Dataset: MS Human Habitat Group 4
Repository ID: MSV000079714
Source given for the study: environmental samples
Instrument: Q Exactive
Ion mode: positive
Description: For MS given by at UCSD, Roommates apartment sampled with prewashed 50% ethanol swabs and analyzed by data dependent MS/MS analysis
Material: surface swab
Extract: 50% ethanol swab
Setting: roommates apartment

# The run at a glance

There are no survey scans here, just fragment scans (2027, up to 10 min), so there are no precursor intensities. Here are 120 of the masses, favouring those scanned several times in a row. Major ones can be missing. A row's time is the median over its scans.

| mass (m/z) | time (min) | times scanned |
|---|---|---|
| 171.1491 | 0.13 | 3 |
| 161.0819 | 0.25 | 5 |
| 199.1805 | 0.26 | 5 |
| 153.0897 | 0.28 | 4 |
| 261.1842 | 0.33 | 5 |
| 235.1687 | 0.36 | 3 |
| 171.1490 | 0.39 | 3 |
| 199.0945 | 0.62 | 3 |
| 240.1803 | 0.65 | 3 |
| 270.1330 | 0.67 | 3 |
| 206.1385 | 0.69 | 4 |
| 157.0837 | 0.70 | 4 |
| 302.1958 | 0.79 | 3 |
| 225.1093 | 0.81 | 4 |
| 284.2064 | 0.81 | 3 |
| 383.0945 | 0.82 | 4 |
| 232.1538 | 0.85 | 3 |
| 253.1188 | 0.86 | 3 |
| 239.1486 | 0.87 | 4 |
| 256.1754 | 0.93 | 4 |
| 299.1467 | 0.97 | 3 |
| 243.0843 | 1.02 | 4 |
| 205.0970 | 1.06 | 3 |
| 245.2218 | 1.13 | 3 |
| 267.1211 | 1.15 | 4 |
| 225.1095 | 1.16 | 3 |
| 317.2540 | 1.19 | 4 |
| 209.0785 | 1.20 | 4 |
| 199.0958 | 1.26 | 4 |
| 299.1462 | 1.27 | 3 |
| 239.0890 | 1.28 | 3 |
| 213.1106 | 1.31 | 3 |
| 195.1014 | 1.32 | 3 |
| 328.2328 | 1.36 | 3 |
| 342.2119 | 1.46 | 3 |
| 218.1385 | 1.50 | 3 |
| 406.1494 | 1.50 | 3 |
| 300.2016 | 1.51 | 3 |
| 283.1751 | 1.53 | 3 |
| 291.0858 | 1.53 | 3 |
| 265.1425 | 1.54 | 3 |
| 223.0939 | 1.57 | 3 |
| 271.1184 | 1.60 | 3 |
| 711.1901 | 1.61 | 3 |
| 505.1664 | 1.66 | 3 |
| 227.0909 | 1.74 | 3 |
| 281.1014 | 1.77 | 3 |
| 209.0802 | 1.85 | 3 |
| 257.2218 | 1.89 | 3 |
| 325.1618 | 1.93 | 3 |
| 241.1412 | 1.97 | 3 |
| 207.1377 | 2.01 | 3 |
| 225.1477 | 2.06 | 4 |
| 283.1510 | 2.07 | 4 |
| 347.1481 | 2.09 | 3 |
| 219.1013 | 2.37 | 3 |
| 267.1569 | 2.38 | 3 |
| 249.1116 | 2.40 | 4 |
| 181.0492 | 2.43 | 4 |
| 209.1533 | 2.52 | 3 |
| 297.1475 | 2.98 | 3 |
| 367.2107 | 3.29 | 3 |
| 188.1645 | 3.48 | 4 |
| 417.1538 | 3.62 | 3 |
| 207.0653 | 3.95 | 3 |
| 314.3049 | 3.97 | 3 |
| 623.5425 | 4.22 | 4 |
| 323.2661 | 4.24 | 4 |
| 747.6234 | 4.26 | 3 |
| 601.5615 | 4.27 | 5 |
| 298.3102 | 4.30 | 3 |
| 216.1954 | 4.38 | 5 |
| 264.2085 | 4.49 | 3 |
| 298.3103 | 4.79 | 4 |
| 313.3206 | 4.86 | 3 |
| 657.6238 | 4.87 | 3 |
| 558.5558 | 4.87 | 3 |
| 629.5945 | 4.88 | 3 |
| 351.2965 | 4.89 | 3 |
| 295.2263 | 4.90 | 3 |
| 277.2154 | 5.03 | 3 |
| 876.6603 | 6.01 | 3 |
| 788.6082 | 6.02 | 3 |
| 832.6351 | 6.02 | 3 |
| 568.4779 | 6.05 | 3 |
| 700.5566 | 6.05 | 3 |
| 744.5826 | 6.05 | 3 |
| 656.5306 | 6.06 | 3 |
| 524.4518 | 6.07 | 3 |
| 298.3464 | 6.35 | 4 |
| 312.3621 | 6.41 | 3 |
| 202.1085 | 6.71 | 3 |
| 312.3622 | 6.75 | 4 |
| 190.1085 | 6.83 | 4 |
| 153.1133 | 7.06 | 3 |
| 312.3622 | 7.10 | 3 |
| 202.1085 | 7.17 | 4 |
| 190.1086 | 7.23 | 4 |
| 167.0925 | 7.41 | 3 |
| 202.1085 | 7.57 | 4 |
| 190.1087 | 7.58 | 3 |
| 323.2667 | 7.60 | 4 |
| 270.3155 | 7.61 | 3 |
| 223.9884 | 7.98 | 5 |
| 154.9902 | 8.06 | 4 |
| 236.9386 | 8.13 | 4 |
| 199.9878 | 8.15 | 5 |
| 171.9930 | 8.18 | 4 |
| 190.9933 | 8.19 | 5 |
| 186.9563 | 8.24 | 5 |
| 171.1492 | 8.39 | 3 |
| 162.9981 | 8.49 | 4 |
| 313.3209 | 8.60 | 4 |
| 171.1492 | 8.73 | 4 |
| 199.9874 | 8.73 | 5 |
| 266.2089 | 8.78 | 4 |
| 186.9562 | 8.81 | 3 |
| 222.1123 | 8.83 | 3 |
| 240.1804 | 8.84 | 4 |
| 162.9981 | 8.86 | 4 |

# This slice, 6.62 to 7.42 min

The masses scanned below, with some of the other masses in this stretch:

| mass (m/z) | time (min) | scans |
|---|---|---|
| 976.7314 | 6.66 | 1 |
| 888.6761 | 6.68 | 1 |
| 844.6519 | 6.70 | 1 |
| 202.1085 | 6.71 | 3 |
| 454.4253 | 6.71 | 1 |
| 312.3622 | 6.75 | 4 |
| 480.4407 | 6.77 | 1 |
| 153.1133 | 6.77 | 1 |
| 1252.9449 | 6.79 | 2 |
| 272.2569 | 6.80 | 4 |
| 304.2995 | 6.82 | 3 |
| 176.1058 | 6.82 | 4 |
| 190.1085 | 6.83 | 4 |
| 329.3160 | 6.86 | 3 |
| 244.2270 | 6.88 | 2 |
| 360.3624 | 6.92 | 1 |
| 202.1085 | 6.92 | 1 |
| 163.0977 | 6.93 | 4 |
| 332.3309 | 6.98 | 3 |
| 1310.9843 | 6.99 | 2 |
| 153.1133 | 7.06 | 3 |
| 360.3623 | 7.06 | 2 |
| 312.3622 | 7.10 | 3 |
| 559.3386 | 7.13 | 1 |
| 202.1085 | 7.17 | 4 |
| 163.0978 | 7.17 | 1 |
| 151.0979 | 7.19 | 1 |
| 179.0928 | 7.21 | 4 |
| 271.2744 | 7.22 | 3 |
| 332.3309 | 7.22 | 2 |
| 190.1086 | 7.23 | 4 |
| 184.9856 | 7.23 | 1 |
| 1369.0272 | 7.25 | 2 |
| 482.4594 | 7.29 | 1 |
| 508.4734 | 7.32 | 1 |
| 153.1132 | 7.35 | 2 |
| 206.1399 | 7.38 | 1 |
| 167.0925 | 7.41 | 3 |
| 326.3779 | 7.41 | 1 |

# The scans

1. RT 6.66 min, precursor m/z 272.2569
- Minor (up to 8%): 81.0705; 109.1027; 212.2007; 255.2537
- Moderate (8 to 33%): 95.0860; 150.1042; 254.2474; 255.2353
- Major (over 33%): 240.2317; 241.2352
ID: Losses from the precursor: H2O to 254.2474, CH4O to 240.2317.

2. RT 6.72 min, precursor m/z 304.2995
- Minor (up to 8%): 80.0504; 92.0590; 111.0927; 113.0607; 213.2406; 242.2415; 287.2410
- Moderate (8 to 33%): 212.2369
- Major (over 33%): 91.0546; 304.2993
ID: Tentative composition C21H38N+. The call may need more than this one scan.
Possible structures for C21H38N [M]+ (probability): Benzododecinium, CCCCCCCCCCCC[N+](C)(C)Cc1ccccc1 (18%) | none of these (82%)
Peak formulas, by exact mass: 304.2993 precursor | 212.2369 C14H30N+ (C7H8 lost) | 91.0546 C7H7+

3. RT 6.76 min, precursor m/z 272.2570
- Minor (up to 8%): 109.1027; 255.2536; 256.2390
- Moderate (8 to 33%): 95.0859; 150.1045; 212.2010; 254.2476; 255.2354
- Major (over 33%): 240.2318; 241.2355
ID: Losses from the precursor: H2O to 254.2476, CH4O to 240.2318.

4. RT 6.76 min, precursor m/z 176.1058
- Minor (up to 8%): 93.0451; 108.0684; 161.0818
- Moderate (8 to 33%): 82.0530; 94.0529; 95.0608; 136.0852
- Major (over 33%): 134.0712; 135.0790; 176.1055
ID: Low-mass fragments fit 161.0818 C8H9N4+, 134.0712 C7H8N3+.

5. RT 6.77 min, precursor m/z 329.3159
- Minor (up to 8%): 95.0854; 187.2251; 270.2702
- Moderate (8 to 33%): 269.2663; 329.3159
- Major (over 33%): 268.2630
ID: C19H41N2O2+; most likely C19H40N2O2 as [M+H]+. No structure assigned. Class: Fatty Acyls.
Possible structures for C19H40N2O2 [M+H]+ (probability): N,N-dimethyl-3-(tetradecanoylamino)propan-1-amine oxide, CCCCCCCCCCCCCC(=O)NCCC[N+](C)(C)[O-] (42%) | none of these (58%)
Peak formulas, by exact mass: 329.3159 precursor | 268.2630 C17H34NO+ (C2H7NO lost)

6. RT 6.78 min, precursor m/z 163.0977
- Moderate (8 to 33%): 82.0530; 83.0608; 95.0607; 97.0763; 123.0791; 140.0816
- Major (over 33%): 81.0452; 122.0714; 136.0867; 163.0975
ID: Ion formula C8H11N4+; adduct and structure open.
Peak formulas, by exact mass: 163.0975 precursor | 136.0867 C7H10N3+ (HCN lost) | 123.0791 C6H9N3+• | 122.0714 C6H8N3+ (C2H3N lost) | 97.0763 C5H9N2+ (C3H2N2 lost) | 95.0607 C5H7N2+ (C3H4N2 lost) | 83.0608 C4H7N2+ (C4H4N2 lost) | 81.0452 C4H5N2+ (C4H6N2 lost)

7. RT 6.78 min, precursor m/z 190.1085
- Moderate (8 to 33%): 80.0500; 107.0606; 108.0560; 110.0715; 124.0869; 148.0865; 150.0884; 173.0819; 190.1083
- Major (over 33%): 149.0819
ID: Ion formula C9H12N5+; adduct and structure open.
Peak formulas, by exact mass: 190.1083 precursor | 173.0819 C9H9N4+ (NH3 lost) | 149.0819 C7H9N4+ (C2H3N lost) | 148.0865 C8H10N3+ (CH2N2 lost) | 124.0869 C6H10N3+ (C3H2N2 lost) | 110.0715 C5H8N3+ (C4H4N2 lost) | 108.0560 C5H6N3+ (C4H6N2 lost) | 107.0606 C6H7N2+ (C3H5N3 lost) | 80.0500 C5H6N+

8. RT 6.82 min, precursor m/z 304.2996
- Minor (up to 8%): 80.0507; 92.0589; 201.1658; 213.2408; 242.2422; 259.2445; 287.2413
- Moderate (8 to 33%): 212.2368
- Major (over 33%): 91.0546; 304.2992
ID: Tentative composition C21H38N+. The call may need more than this one scan.
Possible structures for C21H38N [M]+ (probability): Benzododecinium, CCCCCCCCCCCC[N+](C)(C)Cc1ccccc1 (18%) | none of these (82%)
Peak formulas, by exact mass: 304.2992 precursor | 212.2368 C14H30N+ (C7H8 lost) | 91.0546 C7H7+

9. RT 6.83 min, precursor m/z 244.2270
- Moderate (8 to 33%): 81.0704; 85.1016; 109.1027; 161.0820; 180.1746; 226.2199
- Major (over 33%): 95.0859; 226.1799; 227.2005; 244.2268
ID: Likely N-lauroylethanolamine, CCCCCCCCCCCC(=O)NCCO or a close isomer (C14H29NO2, [M+H]+).

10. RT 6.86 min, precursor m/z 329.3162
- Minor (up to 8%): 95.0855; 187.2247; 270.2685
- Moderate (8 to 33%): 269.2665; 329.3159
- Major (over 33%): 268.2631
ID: C19H41N2O2+; most likely C19H40N2O2 as [M+H]+. No structure assigned. Class: Fatty Acyls.
Possible structures for C19H40N2O2 [M+H]+ (probability): N,N-dimethyl-3-(tetradecanoylamino)propan-1-amine oxide, CCCCCCCCCCCCCC(=O)NCCC[N+](C)(C)[O-] (42%) | none of these (58%)
Peak formulas, by exact mass: 329.3159 precursor | 268.2631 C17H34NO+ (C2H7NO lost)

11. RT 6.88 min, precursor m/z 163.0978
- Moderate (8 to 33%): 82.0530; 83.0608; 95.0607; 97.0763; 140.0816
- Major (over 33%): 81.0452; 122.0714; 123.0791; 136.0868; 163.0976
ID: Ion formula C8H11N4+; adduct and structure open.
Peak formulas, by exact mass: 163.0976 precursor | 136.0868 C7H10N3+ (HCN lost) | 123.0791 C6H9N3+• | 122.0714 C6H8N3+ (C2H3N lost) | 97.0763 C5H9N2+ (C3H2N2 lost) | 95.0607 C5H7N2+ (C3H4N2 lost) | 83.0608 C4H7N2+ (C4H4N2 lost) | 81.0452 C4H5N2+ (C4H6N2 lost)

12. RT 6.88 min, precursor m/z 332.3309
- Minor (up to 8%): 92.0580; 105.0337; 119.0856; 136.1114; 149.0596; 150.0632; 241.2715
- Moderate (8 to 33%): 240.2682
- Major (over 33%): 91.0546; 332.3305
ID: Ion formula C23H42N+; adduct and structure open. Class: Benzene and substituted derivatives.
Peak formulas, by exact mass: 332.3305 precursor | 240.2682 C16H34N+ (C7H8 lost) | 91.0546 C7H7+

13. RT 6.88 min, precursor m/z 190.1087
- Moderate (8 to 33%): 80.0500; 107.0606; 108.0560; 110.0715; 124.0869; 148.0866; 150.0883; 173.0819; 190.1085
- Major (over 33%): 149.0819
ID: Ion formula C9H12N5+; adduct and structure open.
Peak formulas, by exact mass: 190.1085 precursor | 173.0819 C9H9N4+ (NH3 lost) | 149.0819 C7H9N4+ (C2H3N lost) | 148.0866 C8H10N3+ (CH2N2 lost) | 124.0869 C6H10N3+ (C3H2N2 lost) | 110.0715 C5H8N3+ (C4H4N2 lost) | 108.0560 C5H6N3+ (C4H6N2 lost) | 107.0606 C6H7N2+ (C3H5N3 lost) | 80.0500 C5H6N+

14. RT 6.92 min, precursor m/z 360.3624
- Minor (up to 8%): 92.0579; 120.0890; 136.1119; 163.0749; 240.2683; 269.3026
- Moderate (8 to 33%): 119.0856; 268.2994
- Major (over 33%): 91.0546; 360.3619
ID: Ion formula C25H46N+; adduct and structure open. Class: Benzene and substituted derivatives.
Peak formulas, by exact mass: 360.3619 precursor | 268.2994 C18H38N+ (C7H8 lost) | 240.2683 C16H34N+ | 119.0856 C9H11+ | 91.0546 C7H7+

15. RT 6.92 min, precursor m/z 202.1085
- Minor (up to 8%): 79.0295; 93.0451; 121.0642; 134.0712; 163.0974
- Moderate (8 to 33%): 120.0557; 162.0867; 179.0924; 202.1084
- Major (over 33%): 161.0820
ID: Ion formula C10H12N5+; adduct and structure open.
Peak formulas, by exact mass: 202.1084 precursor | 163.0974 C8H11N4+ (C2HN lost) | 161.0820 C8H9N4+ (C2H3N lost) | 134.0712 C7H8N3+ (C3H4N2 lost) | 120.0557 C6H6N3+ (C4H6N2 lost) | 93.0451 C5H5N2+ | 79.0295 C4H3N2+

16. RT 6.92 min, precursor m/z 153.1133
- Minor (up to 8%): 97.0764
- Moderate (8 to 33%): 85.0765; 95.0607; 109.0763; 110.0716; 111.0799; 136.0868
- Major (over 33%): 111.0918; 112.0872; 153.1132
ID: Ion formula C7H13N4+; adduct and structure open.
Peak formulas, by exact mass: 153.1132 precursor | 136.0868 C7H10N3+ (NH3 lost) | 112.0872 C5H10N3+ (C2H3N lost) | 111.0918 C6H11N2+ (CH2N2 lost) | 110.0716 C5H8N3+ (C2H5N lost) | 109.0763 C6H9N2+ (CH4N2 lost) | 97.0764 C5H9N2+ (C2H4N2 lost) | 95.0607 C5H7N2+ (C2H6N2 lost) | 85.0765 C4H9N2+ (C3H4N2 lost)

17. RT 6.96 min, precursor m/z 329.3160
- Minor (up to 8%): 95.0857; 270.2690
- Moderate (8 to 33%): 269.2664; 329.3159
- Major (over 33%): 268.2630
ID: C19H41N2O2+; most likely C19H40N2O2 as [M+H]+. No structure assigned. Class: Fatty Acyls.
Possible structures for C19H40N2O2 [M+H]+ (probability): N,N-dimethyl-3-(tetradecanoylamino)propan-1-amine oxide, CCCCCCCCCCCCCC(=O)NCCC[N+](C)(C)[O-] (42%) | none of these (58%)
Peak formulas, by exact mass: 329.3159 precursor | 268.2630 C17H34NO+ (C2H7NO lost)

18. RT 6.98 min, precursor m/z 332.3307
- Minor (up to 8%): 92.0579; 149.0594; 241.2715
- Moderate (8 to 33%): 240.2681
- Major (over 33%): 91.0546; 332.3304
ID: Ion formula C23H42N+; adduct and structure open. Class: Benzene and substituted derivatives.
Peak formulas, by exact mass: 332.3304 precursor | 240.2681 C16H34N+ (C7H8 lost) | 91.0546 C7H7+

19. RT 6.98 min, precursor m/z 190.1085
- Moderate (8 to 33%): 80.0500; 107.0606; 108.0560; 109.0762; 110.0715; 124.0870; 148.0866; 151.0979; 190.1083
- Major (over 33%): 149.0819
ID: Ion formula C9H12N5+; adduct and structure open.
Peak formulas, by exact mass: 190.1083 precursor | 151.0979 C7H11N4+ (C2HN lost) | 149.0819 C7H9N4+ (C2H3N lost) | 148.0866 C8H10N3+ (CH2N2 lost) | 124.0870 C6H10N3+ (C3H2N2 lost) | 110.0715 C5H8N3+ (C4H4N2 lost) | 109.0762 C6H9N2+ (C3H3N3 lost) | 108.0560 C5H6N3+ (C4H6N2 lost) | 107.0606 C6H7N2+ (C3H5N3 lost) | 80.0500 C5H6N+

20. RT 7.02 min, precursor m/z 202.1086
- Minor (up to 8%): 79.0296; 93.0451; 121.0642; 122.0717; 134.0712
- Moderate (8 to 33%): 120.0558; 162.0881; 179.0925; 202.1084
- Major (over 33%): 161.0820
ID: Ion formula C10H12N5+; adduct and structure open.
Peak formulas, by exact mass: 202.1084 precursor | 161.0820 C8H9N4+ (C2H3N lost) | 134.0712 C7H8N3+ (C3H4N2 lost) | 120.0558 C6H6N3+ (C4H6N2 lost) | 93.0451 C5H5N2+ | 79.0296 C4H3N2+

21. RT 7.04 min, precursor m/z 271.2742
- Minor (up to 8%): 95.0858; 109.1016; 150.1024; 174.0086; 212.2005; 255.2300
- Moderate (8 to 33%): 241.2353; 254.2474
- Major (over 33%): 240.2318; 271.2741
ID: [M+H]+ of C16H34N2O; a weak lead is N-[3-(methylamino)propyl]dodecanamide, CCCCCCCCCCCC(=O)NCCCNC or something close to it.
Peak formulas, by exact mass: 271.2741 precursor | 254.2474 C16H32NO+ (NH3 lost) | 240.2318 C15H30NO+ (CH5N lost) | 212.2005 C13H26NO+ (C3H9N lost) | 95.0858 C7H11+

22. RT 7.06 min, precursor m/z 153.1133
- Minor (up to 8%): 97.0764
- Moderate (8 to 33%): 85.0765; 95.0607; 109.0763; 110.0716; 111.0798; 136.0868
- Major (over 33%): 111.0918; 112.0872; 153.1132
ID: Ion formula C7H13N4+; adduct and structure open.
Peak formulas, by exact mass: 153.1132 precursor | 136.0868 C7H10N3+ (NH3 lost) | 112.0872 C5H10N3+ (C2H3N lost) | 111.0918 C6H11N2+ (CH2N2 lost) | 110.0716 C5H8N3+ (C2H5N lost) | 109.0763 C6H9N2+ (CH4N2 lost) | 97.0764 C5H9N2+ (C2H4N2 lost) | 95.0607 C5H7N2+ (C2H6N2 lost) | 85.0765 C4H9N2+ (C3H4N2 lost)

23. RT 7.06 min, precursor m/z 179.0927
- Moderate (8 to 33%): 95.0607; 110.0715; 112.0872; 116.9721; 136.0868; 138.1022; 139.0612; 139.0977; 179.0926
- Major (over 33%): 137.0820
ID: Ion formula C8H11N4O+; adduct and structure open.
Peak formulas, by exact mass: 179.0926 precursor | 139.0612 C5H7N4O+ (C3H4 lost) | 137.0820 C6H9N4+ (C2H2O lost) | 136.0868 C7H10N3+ (HNCO lost) | 112.0872 C5H10N3+ (C3HNO lost) | 110.0715 C5H8N3+ (C3H3NO lost) | 95.0607 C5H7N2+ (C3H4N2O lost)

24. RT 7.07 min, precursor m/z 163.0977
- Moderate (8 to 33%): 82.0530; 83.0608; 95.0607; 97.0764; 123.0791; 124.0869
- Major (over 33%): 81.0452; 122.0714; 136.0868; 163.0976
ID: Ion formula C8H11N4+; adduct and structure open.
Peak formulas, by exact mass: 163.0976 precursor | 136.0868 C7H10N3+ (HCN lost) | 124.0869 C6H10N3+ (C2HN lost) | 123.0791 C6H9N3+• | 122.0714 C6H8N3+ (C2H3N lost) | 97.0764 C5H9N2+ (C3H2N2 lost) | 95.0607 C5H7N2+ (C3H4N2 lost) | 83.0608 C4H7N2+ (C4H4N2 lost) | 81.0452 C4H5N2+ (C4H6N2 lost)

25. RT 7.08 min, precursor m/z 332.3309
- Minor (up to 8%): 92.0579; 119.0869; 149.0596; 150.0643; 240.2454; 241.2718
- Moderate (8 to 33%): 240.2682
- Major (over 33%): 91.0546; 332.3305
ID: Ion formula C23H42N+; adduct and structure open. Class: Benzene and substituted derivatives.
Peak formulas, by exact mass: 332.3305 precursor | 240.2682 C16H34N+ (C7H8 lost) | 91.0546 C7H7+

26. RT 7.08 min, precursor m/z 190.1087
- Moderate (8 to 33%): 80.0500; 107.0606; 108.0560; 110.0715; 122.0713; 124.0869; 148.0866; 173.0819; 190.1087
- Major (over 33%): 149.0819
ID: Ion formula C9H12N5+; adduct and structure open.
Peak formulas, by exact mass: 190.1087 precursor | 173.0819 C9H9N4+ (NH3 lost) | 149.0819 C7H9N4+ (C2H3N lost) | 148.0866 C8H10N3+ (CH2N2 lost) | 124.0869 C6H10N3+ (C3H2N2 lost) | 122.0713 C6H8N3+ (C3H4N2 lost) | 110.0715 C5H8N3+ (C4H4N2 lost) | 108.0560 C5H6N3+ (C4H6N2 lost) | 107.0606 C6H7N2+ (C3H5N3 lost) | 80.0500 C5H6N+

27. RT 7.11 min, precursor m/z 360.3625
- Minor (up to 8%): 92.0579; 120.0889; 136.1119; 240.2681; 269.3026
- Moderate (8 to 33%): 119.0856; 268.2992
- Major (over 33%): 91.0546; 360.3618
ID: Cetalkonium, CCCCCCCCCCCCCCCC[N+](C)(C)Cc1ccccc1 or a close isomer (C25H46N, [M]+). Class: Benzene and substituted derivatives.
Possible structures for C25H46N [M]+ (probability): Cetalkonium, CCCCCCCCCCCCCCCC[N+](C)(C)Cc1ccccc1 (47%) | none of these (53%)
Peak formulas, by exact mass: 360.3618 precursor | 268.2992 C18H38N+ (C7H8 lost) | 240.2681 C16H34N+ | 119.0856 C9H11+ | 91.0546 C7H7+

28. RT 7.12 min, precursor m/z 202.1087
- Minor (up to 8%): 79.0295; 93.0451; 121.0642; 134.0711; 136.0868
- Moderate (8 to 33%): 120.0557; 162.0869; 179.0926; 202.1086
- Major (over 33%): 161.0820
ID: Ion formula C10H12N5+; adduct and structure open.
Peak formulas, by exact mass: 202.1086 precursor | 161.0820 C8H9N4+ (C2H3N lost) | 136.0868 C7H10N3+ (C3H2N2 lost) | 134.0711 C7H8N3+ (C3H4N2 lost) | 120.0557 C6H6N3+ (C4H6N2 lost) | 93.0451 C5H5N2+ | 79.0295 C4H3N2+

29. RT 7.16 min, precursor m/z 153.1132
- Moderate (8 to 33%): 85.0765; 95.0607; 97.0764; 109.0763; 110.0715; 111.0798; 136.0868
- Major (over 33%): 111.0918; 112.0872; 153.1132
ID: Ion formula C7H13N4+; adduct and structure open.
Peak formulas, by exact mass: 153.1132 precursor | 136.0868 C7H10N3+ (NH3 lost) | 112.0872 C5H10N3+ (C2H3N lost) | 111.0918 C6H11N2+ (CH2N2 lost) | 110.0715 C5H8N3+ (C2H5N lost) | 109.0763 C6H9N2+ (CH4N2 lost) | 97.0764 C5H9N2+ (C2H4N2 lost) | 95.0607 C5H7N2+ (C2H6N2 lost) | 85.0765 C4H9N2+ (C3H4N2 lost)

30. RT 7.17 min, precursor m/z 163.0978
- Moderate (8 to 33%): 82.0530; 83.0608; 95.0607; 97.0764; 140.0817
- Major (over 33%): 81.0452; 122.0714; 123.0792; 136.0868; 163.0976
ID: Ion formula C8H11N4+; adduct and structure open.
Peak formulas, by exact mass: 163.0976 precursor | 136.0868 C7H10N3+ (HCN lost) | 123.0792 C6H9N3+• | 122.0714 C6H8N3+ (C2H3N lost) | 97.0764 C5H9N2+ (C3H2N2 lost) | 95.0607 C5H7N2+ (C3H4N2 lost) | 83.0608 C4H7N2+ (C4H4N2 lost) | 81.0452 C4H5N2+ (C4H6N2 lost)

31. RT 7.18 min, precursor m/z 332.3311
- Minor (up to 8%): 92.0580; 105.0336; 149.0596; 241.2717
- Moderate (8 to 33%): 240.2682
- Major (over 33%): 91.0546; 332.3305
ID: Ion formula C23H42N+; adduct and structure open. Class: Benzene and substituted derivatives.
Peak formulas, by exact mass: 332.3305 precursor | 240.2682 C16H34N+ (C7H8 lost) | 91.0546 C7H7+

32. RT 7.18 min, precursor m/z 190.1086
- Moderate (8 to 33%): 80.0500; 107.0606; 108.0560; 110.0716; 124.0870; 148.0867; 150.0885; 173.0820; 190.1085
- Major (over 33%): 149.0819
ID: Ion formula C9H12N5+; adduct and structure open.
Peak formulas, by exact mass: 190.1085 precursor | 173.0820 C9H9N4+ (NH3 lost) | 149.0819 C7H9N4+ (C2H3N lost) | 148.0867 C8H10N3+ (CH2N2 lost) | 124.0870 C6H10N3+ (C3H2N2 lost) | 110.0716 C5H8N3+ (C4H4N2 lost) | 108.0560 C5H6N3+ (C4H6N2 lost) | 107.0606 C6H7N2+ (C3H5N3 lost) | 80.0500 C5H6N+

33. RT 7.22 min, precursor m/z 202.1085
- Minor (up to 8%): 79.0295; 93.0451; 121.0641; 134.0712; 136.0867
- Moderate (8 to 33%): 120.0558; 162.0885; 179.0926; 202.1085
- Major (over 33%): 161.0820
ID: Ion formula C10H12N5+; adduct and structure open.
Peak formulas, by exact mass: 202.1085 precursor | 161.0820 C8H9N4+ (C2H3N lost) | 134.0712 C7H8N3+ (C3H4N2 lost) | 120.0558 C6H6N3+ (C4H6N2 lost) | 93.0451 C5H5N2+ | 79.0295 C4H3N2+

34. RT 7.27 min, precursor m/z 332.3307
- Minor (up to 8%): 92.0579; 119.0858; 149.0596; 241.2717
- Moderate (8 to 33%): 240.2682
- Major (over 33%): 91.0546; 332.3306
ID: Ion formula C23H42N+; adduct and structure open. Class: Benzene and substituted derivatives.
Peak formulas, by exact mass: 332.3306 precursor | 240.2682 C16H34N+ (C7H8 lost) | 91.0546 C7H7+

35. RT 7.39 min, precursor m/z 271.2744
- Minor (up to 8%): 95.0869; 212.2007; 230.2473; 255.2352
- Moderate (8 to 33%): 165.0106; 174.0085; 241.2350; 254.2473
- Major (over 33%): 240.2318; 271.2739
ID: Tentative composition C16H35N2O+. The call may need more than this one scan.
Possible structures for C16H34N2O [M+H]+ (probability): N-(3-aminopropyl)-N-methyldodecanamide, CCCCCCCCCCCC(=O)N(C)CCCN (11%) | N-[3-(methylamino)propyl]dodecanamide, CCCCCCCCCCCC(=O)NCCCNC (7%) | none of these (82%)
Peak formulas, by exact mass: 271.2739 precursor | 254.2473 C16H32NO+ (NH3 lost) | 240.2318 C15H30NO+ (CH5N lost) | 230.2473 C14H32NO+ (C2H3N lost) | 212.2007 C13H26NO+ (C3H9N lost)

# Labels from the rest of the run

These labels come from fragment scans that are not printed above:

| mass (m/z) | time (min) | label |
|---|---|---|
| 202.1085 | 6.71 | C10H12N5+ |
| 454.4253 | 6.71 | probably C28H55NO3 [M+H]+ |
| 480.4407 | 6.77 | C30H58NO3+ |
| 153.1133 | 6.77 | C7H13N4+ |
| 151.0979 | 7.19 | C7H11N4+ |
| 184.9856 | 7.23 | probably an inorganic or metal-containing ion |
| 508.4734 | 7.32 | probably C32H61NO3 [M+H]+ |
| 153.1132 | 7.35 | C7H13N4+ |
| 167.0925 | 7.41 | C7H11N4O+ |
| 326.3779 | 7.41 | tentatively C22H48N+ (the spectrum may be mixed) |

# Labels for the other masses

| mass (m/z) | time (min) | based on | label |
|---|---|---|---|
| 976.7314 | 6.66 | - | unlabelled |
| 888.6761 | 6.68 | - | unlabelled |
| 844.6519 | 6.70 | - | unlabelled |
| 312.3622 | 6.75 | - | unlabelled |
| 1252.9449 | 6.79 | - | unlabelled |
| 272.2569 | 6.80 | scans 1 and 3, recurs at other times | unlabelled (perhaps background, or a peak's tail) |
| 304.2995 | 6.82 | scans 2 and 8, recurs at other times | tentatively C21H38N+ (perhaps background, or a peak's tail) |
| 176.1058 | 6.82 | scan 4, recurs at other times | unlabelled (perhaps background, or a peak's tail) |
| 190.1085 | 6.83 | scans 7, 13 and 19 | C9H12N5+ |
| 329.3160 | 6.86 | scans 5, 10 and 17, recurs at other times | probably C19H40N2O2 [M+H]+ (perhaps background, or a peak's tail) |
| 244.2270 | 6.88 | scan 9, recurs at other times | likely N-lauroylethanolamine or an isomer, C14H29NO2 [M+H]+ (perhaps background, or a peak's tail) |
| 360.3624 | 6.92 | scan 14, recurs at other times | C25H46N+ (perhaps background, or a peak's tail) |
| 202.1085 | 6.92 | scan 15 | C10H12N5+ |
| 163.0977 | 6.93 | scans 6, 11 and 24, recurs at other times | C8H11N4+ (perhaps background, or a peak's tail) |
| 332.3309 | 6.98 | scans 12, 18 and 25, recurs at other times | C23H42N+ (perhaps background, or a peak's tail) |
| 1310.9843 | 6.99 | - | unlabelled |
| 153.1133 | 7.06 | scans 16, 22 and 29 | C7H13N4+ |
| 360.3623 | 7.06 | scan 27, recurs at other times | Cetalkonium or an isomer, C25H46N [M]+, usually a lab contaminant (perhaps background, or a peak's tail) |
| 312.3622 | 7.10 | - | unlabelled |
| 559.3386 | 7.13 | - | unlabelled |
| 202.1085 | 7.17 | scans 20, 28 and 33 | C10H12N5+ |
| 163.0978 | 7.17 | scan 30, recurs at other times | C8H11N4+ (perhaps background, or a peak's tail) |
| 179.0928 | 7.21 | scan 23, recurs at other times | C8H11N4O+ (perhaps background, or a peak's tail) |
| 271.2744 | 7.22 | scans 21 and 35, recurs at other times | tentatively N-[3-(methylamino)propyl]dodecanamide or an isomer, C16H34N2O [M+H]+, usually a lab contaminant (perhaps background, or a peak's tail) |
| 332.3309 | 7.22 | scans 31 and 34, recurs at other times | C23H42N+ (perhaps background, or a peak's tail) |
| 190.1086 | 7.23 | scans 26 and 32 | C9H12N5+ |
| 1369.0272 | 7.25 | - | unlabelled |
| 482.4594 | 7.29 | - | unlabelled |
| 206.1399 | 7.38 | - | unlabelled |